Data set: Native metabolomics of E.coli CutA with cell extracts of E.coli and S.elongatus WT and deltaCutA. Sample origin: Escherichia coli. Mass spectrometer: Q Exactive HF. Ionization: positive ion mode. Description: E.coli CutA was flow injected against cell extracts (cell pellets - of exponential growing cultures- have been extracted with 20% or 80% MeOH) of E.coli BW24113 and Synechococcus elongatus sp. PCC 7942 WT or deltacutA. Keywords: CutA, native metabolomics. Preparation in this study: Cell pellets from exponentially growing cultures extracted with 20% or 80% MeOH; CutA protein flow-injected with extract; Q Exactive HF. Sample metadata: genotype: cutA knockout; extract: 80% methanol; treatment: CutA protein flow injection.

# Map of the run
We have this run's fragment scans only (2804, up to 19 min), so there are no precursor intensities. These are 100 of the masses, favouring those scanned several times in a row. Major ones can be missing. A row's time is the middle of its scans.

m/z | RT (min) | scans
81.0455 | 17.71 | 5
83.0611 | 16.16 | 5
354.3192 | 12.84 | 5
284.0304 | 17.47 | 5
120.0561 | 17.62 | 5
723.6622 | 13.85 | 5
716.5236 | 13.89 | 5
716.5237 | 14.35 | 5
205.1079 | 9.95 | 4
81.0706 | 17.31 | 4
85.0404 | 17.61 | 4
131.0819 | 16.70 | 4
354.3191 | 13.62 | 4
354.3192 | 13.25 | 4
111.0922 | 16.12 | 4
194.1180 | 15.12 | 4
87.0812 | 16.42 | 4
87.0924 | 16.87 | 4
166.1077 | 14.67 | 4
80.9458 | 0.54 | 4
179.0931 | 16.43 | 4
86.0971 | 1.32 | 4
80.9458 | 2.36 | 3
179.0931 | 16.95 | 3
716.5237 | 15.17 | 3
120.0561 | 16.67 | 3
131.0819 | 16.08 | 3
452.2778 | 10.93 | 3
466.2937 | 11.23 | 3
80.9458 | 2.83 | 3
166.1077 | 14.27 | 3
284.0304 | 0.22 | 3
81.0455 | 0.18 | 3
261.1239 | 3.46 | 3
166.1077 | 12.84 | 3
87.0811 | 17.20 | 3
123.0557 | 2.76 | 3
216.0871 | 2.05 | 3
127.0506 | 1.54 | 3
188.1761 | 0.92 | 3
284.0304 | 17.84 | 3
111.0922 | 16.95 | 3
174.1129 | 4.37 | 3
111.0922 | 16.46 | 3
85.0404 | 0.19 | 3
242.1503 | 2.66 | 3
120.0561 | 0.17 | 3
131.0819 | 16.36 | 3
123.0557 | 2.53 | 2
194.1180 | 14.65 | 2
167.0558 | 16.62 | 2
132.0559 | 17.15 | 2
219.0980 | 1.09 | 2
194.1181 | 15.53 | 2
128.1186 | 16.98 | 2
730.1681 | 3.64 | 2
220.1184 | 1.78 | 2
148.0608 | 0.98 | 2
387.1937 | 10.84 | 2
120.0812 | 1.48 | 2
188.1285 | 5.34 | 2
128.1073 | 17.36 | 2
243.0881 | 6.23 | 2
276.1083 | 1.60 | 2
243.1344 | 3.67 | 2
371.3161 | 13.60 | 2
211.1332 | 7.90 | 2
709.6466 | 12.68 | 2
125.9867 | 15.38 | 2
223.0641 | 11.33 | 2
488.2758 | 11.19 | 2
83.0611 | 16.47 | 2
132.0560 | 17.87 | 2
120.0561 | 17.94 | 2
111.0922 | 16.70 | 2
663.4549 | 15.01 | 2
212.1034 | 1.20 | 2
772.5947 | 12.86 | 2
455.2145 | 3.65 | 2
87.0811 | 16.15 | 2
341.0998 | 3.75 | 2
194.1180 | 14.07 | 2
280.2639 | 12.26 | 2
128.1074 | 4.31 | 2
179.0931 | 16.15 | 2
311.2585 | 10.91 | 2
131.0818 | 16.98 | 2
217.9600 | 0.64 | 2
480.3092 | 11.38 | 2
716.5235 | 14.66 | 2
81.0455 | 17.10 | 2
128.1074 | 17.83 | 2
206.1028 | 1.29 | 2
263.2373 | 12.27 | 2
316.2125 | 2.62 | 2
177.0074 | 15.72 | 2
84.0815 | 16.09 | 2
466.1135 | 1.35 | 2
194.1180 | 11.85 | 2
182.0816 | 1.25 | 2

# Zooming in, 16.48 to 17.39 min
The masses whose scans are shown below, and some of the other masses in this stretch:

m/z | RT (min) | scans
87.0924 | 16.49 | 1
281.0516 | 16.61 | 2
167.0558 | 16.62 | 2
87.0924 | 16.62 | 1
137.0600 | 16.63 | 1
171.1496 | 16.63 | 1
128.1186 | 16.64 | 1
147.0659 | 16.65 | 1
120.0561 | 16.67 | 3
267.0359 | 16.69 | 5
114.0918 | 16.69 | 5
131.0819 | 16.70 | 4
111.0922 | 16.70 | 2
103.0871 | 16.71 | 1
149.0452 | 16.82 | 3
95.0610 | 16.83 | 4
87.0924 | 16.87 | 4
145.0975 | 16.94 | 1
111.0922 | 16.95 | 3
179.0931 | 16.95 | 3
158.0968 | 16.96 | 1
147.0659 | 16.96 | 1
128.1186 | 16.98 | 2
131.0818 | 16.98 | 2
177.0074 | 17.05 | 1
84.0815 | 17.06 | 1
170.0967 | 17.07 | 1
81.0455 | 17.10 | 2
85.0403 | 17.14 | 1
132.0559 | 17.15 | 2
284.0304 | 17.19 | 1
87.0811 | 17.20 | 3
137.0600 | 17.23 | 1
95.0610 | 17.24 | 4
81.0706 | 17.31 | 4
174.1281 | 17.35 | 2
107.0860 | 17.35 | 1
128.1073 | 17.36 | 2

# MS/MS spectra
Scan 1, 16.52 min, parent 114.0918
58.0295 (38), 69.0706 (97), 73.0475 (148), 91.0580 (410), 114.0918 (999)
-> Composition C6H12NO+; not identified further.

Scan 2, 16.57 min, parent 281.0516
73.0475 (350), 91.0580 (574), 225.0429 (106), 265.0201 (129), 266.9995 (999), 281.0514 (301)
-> Likely siloxane background ion. (p = 0.95)

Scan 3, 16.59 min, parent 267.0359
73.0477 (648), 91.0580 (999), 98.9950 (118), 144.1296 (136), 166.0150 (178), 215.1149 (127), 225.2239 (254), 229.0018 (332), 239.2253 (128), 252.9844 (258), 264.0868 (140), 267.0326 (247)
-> Likely metal adduct ion. This scan alone may not settle the call. (p = 0.86)

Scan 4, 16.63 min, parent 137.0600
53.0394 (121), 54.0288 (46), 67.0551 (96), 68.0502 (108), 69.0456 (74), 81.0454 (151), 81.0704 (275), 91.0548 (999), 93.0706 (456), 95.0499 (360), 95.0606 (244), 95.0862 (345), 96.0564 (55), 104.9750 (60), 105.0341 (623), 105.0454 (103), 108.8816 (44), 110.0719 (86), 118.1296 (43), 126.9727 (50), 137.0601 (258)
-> [M+H]+ of C8H8O2; best candidate, uncertain: Methyl benzoate, COC(=O)c1ccccc1. (p = 0.64). Class: Benzene and substituted derivatives.
Peak formulas, by exact mass: 137.0601 = C8H9O2+ precursor; 105.0341 = C7H5O+ (loss of CH4O); 95.0499 = C6H7O+ (loss of C2H2O); 93.0706 = C7H9+ (loss of CO2); 91.0548 = C7H7+ (loss of CH2O2); 81.0704 = C6H9+ (loss of C2O2); 67.0551 = C5H7+ (loss of C3H2O2); 53.0394 = C4H5+ (loss of C4H4O2)
Structure candidates for C8H8O2 [M+H]+, most likely first: Methyl benzoate, COC(=O)c1ccccc1: 64%; other: 36%

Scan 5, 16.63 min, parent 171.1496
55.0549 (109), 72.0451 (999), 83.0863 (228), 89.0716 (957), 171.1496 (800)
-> Ion C9H19N2O+, likely [M+H]+ of C9H18N2O; structure open. (p = 0.90).
Peak formulas, by exact mass: 171.1496 = C9H19N2O+ precursor; 89.0716 = C3H9N2O+ (loss of C6H10); 83.0863 = C6H11+ (loss of C3H8N2O); 72.0451 = C3H6NO+ (loss of C6H13N); 55.0549 = C4H7+
Structure candidates for C9H18N2O [M+H]+, most likely first: 3-Cyclohexyl-1,1-dimethylurea, CN(C)C(=O)NC1CCCCC1: 28%; other: 72%

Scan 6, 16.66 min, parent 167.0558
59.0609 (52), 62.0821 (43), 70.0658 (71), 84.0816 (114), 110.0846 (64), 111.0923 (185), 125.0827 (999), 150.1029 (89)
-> Fragments with one fitting formula: 59.0609 C2H7N2+.

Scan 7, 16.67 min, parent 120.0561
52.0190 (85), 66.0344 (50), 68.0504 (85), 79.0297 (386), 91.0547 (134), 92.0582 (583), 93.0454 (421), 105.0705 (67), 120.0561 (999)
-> Composition C6H6N3+; not identified further. (p = 0.95).
Peak formulas, by exact mass: 120.0561 = C6H6N3+ precursor; 93.0454 = C5H5N2+ (loss of HCN); 79.0297 = C4H3N2+ (loss of C2H3N); 66.0344 = C4H4N+ (loss of C2H2N2); 52.0190 = C3H2N+ (loss of C3H4N2)

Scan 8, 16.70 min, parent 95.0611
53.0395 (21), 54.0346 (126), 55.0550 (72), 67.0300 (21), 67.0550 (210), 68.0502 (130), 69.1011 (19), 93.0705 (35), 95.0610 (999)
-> Mass differences fit HCN to 68.0502.

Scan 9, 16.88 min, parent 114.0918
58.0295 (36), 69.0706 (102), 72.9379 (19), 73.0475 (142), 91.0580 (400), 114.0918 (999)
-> Composition C6H12NO+; not identified further.

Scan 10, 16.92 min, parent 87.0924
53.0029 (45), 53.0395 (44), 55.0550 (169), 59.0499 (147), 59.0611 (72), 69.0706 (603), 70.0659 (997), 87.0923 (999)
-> Ion C4H11N2+, likely [M+H]+ of C4H10N2; structure open. (p = 0.75).
Peak formulas, by exact mass: 87.0923 = C4H11N2+ precursor; 70.0659 = C4H8N+ (loss of NH3); 59.0611 = C2H7N2+ (loss of C2H4)
Structure candidates for C4H10N2 [M+H]+, most likely first: 3-methylcyclopropane-1,2-diamine, CC1C(N)C1N: 6%; 2-methylpropanimidamide, CC(C)C(=N)N: 3%; 1-Aminopyrrolidine, NN1CCCC1: 3%; other: 88%

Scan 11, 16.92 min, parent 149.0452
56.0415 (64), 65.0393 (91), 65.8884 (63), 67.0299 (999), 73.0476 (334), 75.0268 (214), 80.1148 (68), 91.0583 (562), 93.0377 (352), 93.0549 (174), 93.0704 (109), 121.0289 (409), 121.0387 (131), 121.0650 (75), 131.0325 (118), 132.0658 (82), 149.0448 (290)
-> Fragments with one fitting formula: 93.0549 C3H9O3+.

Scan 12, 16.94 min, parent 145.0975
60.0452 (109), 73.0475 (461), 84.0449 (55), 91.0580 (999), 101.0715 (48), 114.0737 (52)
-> Ion formula probably C6H13N2O2+. Another ion of the same compound would help confirm this. Some main peaks are unassigned, so the spectrum may be mixed.

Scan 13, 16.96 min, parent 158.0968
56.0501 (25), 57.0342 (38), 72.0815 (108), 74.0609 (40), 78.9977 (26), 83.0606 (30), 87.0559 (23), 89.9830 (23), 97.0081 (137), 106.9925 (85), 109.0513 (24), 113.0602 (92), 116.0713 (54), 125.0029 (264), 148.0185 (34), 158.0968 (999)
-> Ion formula probably C11H12N+. May be an in-source fragment.

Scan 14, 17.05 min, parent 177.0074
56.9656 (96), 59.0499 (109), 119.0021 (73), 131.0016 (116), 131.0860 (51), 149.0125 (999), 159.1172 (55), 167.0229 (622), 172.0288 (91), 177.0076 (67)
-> Probably not a sample metabolite as such: calcium adduct ion, CaC4H9O5+. (p = 0.97)

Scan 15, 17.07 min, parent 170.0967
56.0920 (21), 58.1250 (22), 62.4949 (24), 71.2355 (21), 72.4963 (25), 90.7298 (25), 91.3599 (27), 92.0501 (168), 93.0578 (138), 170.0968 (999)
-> Composition C12H12N+; not identified further. (p = 1.00).
Peak formulas, by exact mass: 170.0968 = C12H12N+ precursor; 93.0578 = C6H7N+•; 92.0501 = C6H6N+ (loss of C6H6)

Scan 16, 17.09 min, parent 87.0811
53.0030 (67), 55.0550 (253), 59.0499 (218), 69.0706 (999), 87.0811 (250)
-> Ion C5H11O+, likely [M+H]+ of C5H10O; structure open. (p = 0.88).
Peak formulas, by exact mass: 87.0811 = C5H11O+ precursor; 69.0706 = C5H9+ (loss of H2O); 59.0499 = C3H7O+ (loss of C2H4); 55.0550 = C4H7+ (loss of CH4O)
Structure candidates for C5H10O [M+H]+, most likely first: Pentanal, CCCCC=O: 37%; Cyclopentanol, OC1CCCC1: 6%; 1-Penten-3-ol, C=CC(O)CC: 5%; Tetrahydropyran, C1CCOCC1: 5%; other: 47%

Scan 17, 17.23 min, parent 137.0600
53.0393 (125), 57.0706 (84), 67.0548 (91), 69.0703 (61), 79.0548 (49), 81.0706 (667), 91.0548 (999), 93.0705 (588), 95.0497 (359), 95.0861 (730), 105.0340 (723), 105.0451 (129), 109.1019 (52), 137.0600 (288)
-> [M+H]+ of C8H8O2; best candidate, uncertain: Methyl benzoate, COC(=O)c1ccccc1. (p = 0.65). Class: Benzene and substituted derivatives.
Peak formulas, by exact mass: 137.0600 = C8H9O2+ precursor; 105.0340 = C7H5O+ (loss of CH4O); 95.0497 = C6H7O+ (loss of C2H2O); 93.0705 = C7H9+ (loss of CO2); 91.0548 = C7H7+ (loss of CH2O2); 81.0706 = C6H9+ (loss of C2O2); 79.0548 = C6H7+ (loss of C2H2O2); 67.0548 = C5H7+ (loss of C3H2O2); 53.0393 = C4H5+ (loss of C4H4O2)
Structure candidates for C8H8O2 [M+H]+, most likely first: Methyl benzoate, COC(=O)c1ccccc1: 65%; other: 35%

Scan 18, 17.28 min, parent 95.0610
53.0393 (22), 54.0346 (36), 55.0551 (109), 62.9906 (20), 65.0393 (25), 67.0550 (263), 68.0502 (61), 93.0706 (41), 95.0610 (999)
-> Ion C5H7N2+, likely [M+H]+ of C5H6N2; structure open.

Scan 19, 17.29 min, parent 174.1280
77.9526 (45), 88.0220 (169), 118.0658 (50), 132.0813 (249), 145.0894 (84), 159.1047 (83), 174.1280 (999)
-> [M+H]+ of C12H15N; probably 2,2,4-Trimethyl-1,2-dihydroquinoline, CC1=CC(C)(C)Nc2ccccc21 or a near isomer. (p = 0.85). Class: Quinolines and derivatives.
Peak formulas, by exact mass: 174.1280 = C12H16N+ precursor; 159.1047 = C11H13N+•; 145.0894 = C10H11N+•; 132.0813 = C9H10N+ (loss of C3H6); 118.0658 = C8H8N+ (loss of C4H8)
Structure candidates for C12H15N [M+H]+, most likely first: 2,2,4-Trimethyl-1,2-dihydroquinoline, CC1=CC(C)(C)Nc2ccccc21: 45%; other: 55%

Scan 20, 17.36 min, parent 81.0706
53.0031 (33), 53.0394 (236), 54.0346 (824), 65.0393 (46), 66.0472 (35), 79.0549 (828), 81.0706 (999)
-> Mass differences fit C2H4 to 53.0394. Fragments with one fitting formula: 79.0549 C6H7+, 65.0393 C5H5+.

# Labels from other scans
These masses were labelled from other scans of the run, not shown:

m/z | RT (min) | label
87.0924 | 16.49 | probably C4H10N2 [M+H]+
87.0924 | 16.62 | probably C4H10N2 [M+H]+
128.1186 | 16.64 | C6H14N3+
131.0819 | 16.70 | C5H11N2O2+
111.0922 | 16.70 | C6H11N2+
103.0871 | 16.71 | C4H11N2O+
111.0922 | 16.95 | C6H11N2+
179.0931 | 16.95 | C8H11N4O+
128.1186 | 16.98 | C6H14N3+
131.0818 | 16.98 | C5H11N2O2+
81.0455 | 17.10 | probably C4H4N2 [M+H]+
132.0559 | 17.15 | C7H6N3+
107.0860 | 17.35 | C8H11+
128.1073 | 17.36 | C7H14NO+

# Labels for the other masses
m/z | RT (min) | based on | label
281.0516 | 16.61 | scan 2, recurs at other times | probably a siloxane background ion (perhaps background, or a peak's tail)
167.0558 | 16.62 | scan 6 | unknown
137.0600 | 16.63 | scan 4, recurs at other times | tentatively Methyl benzoate, C8H8O2 [M+H]+ (perhaps background, or a peak's tail)
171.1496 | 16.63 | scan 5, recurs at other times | probably C9H18N2O [M+H]+ (perhaps background, or a peak's tail)
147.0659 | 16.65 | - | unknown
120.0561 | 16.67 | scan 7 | C6H6N3+
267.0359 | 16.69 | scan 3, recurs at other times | probably a metal adduct ion (perhaps background, or a peak's tail)
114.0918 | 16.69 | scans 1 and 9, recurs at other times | probably C6H12NO+ (perhaps background, or a peak's tail)
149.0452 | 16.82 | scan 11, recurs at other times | unknown (perhaps background, or a peak's tail)
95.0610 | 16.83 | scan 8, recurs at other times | unknown (perhaps background, or a peak's tail)
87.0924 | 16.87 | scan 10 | probably C4H10N2 [M+H]+
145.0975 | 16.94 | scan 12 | tentatively C6H13N2O2+ (the spectrum may be mixed)
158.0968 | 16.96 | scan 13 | tentatively C11H12N+
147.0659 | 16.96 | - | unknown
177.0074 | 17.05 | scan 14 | probably a calcium adduct ion
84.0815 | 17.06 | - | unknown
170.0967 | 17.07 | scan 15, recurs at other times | C12H12N+ (perhaps background, or a peak's tail)
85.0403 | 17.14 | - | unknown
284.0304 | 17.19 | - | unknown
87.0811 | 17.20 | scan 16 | probably C5H10O [M+H]+
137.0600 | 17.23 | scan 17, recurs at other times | tentatively Methyl benzoate, C8H8O2 [M+H]+ (perhaps background, or a peak's tail)
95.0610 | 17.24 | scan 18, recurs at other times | probably C5H6N2 [M+H]+ (perhaps background, or a peak's tail)
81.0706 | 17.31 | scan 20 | unknown
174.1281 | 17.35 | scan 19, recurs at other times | likely 2,2,4-Trimethyl-1,2-dihydroquinoline or an isomer, C12H15N [M+H]+, usually a lab contaminant (perhaps background, or a peak's tail)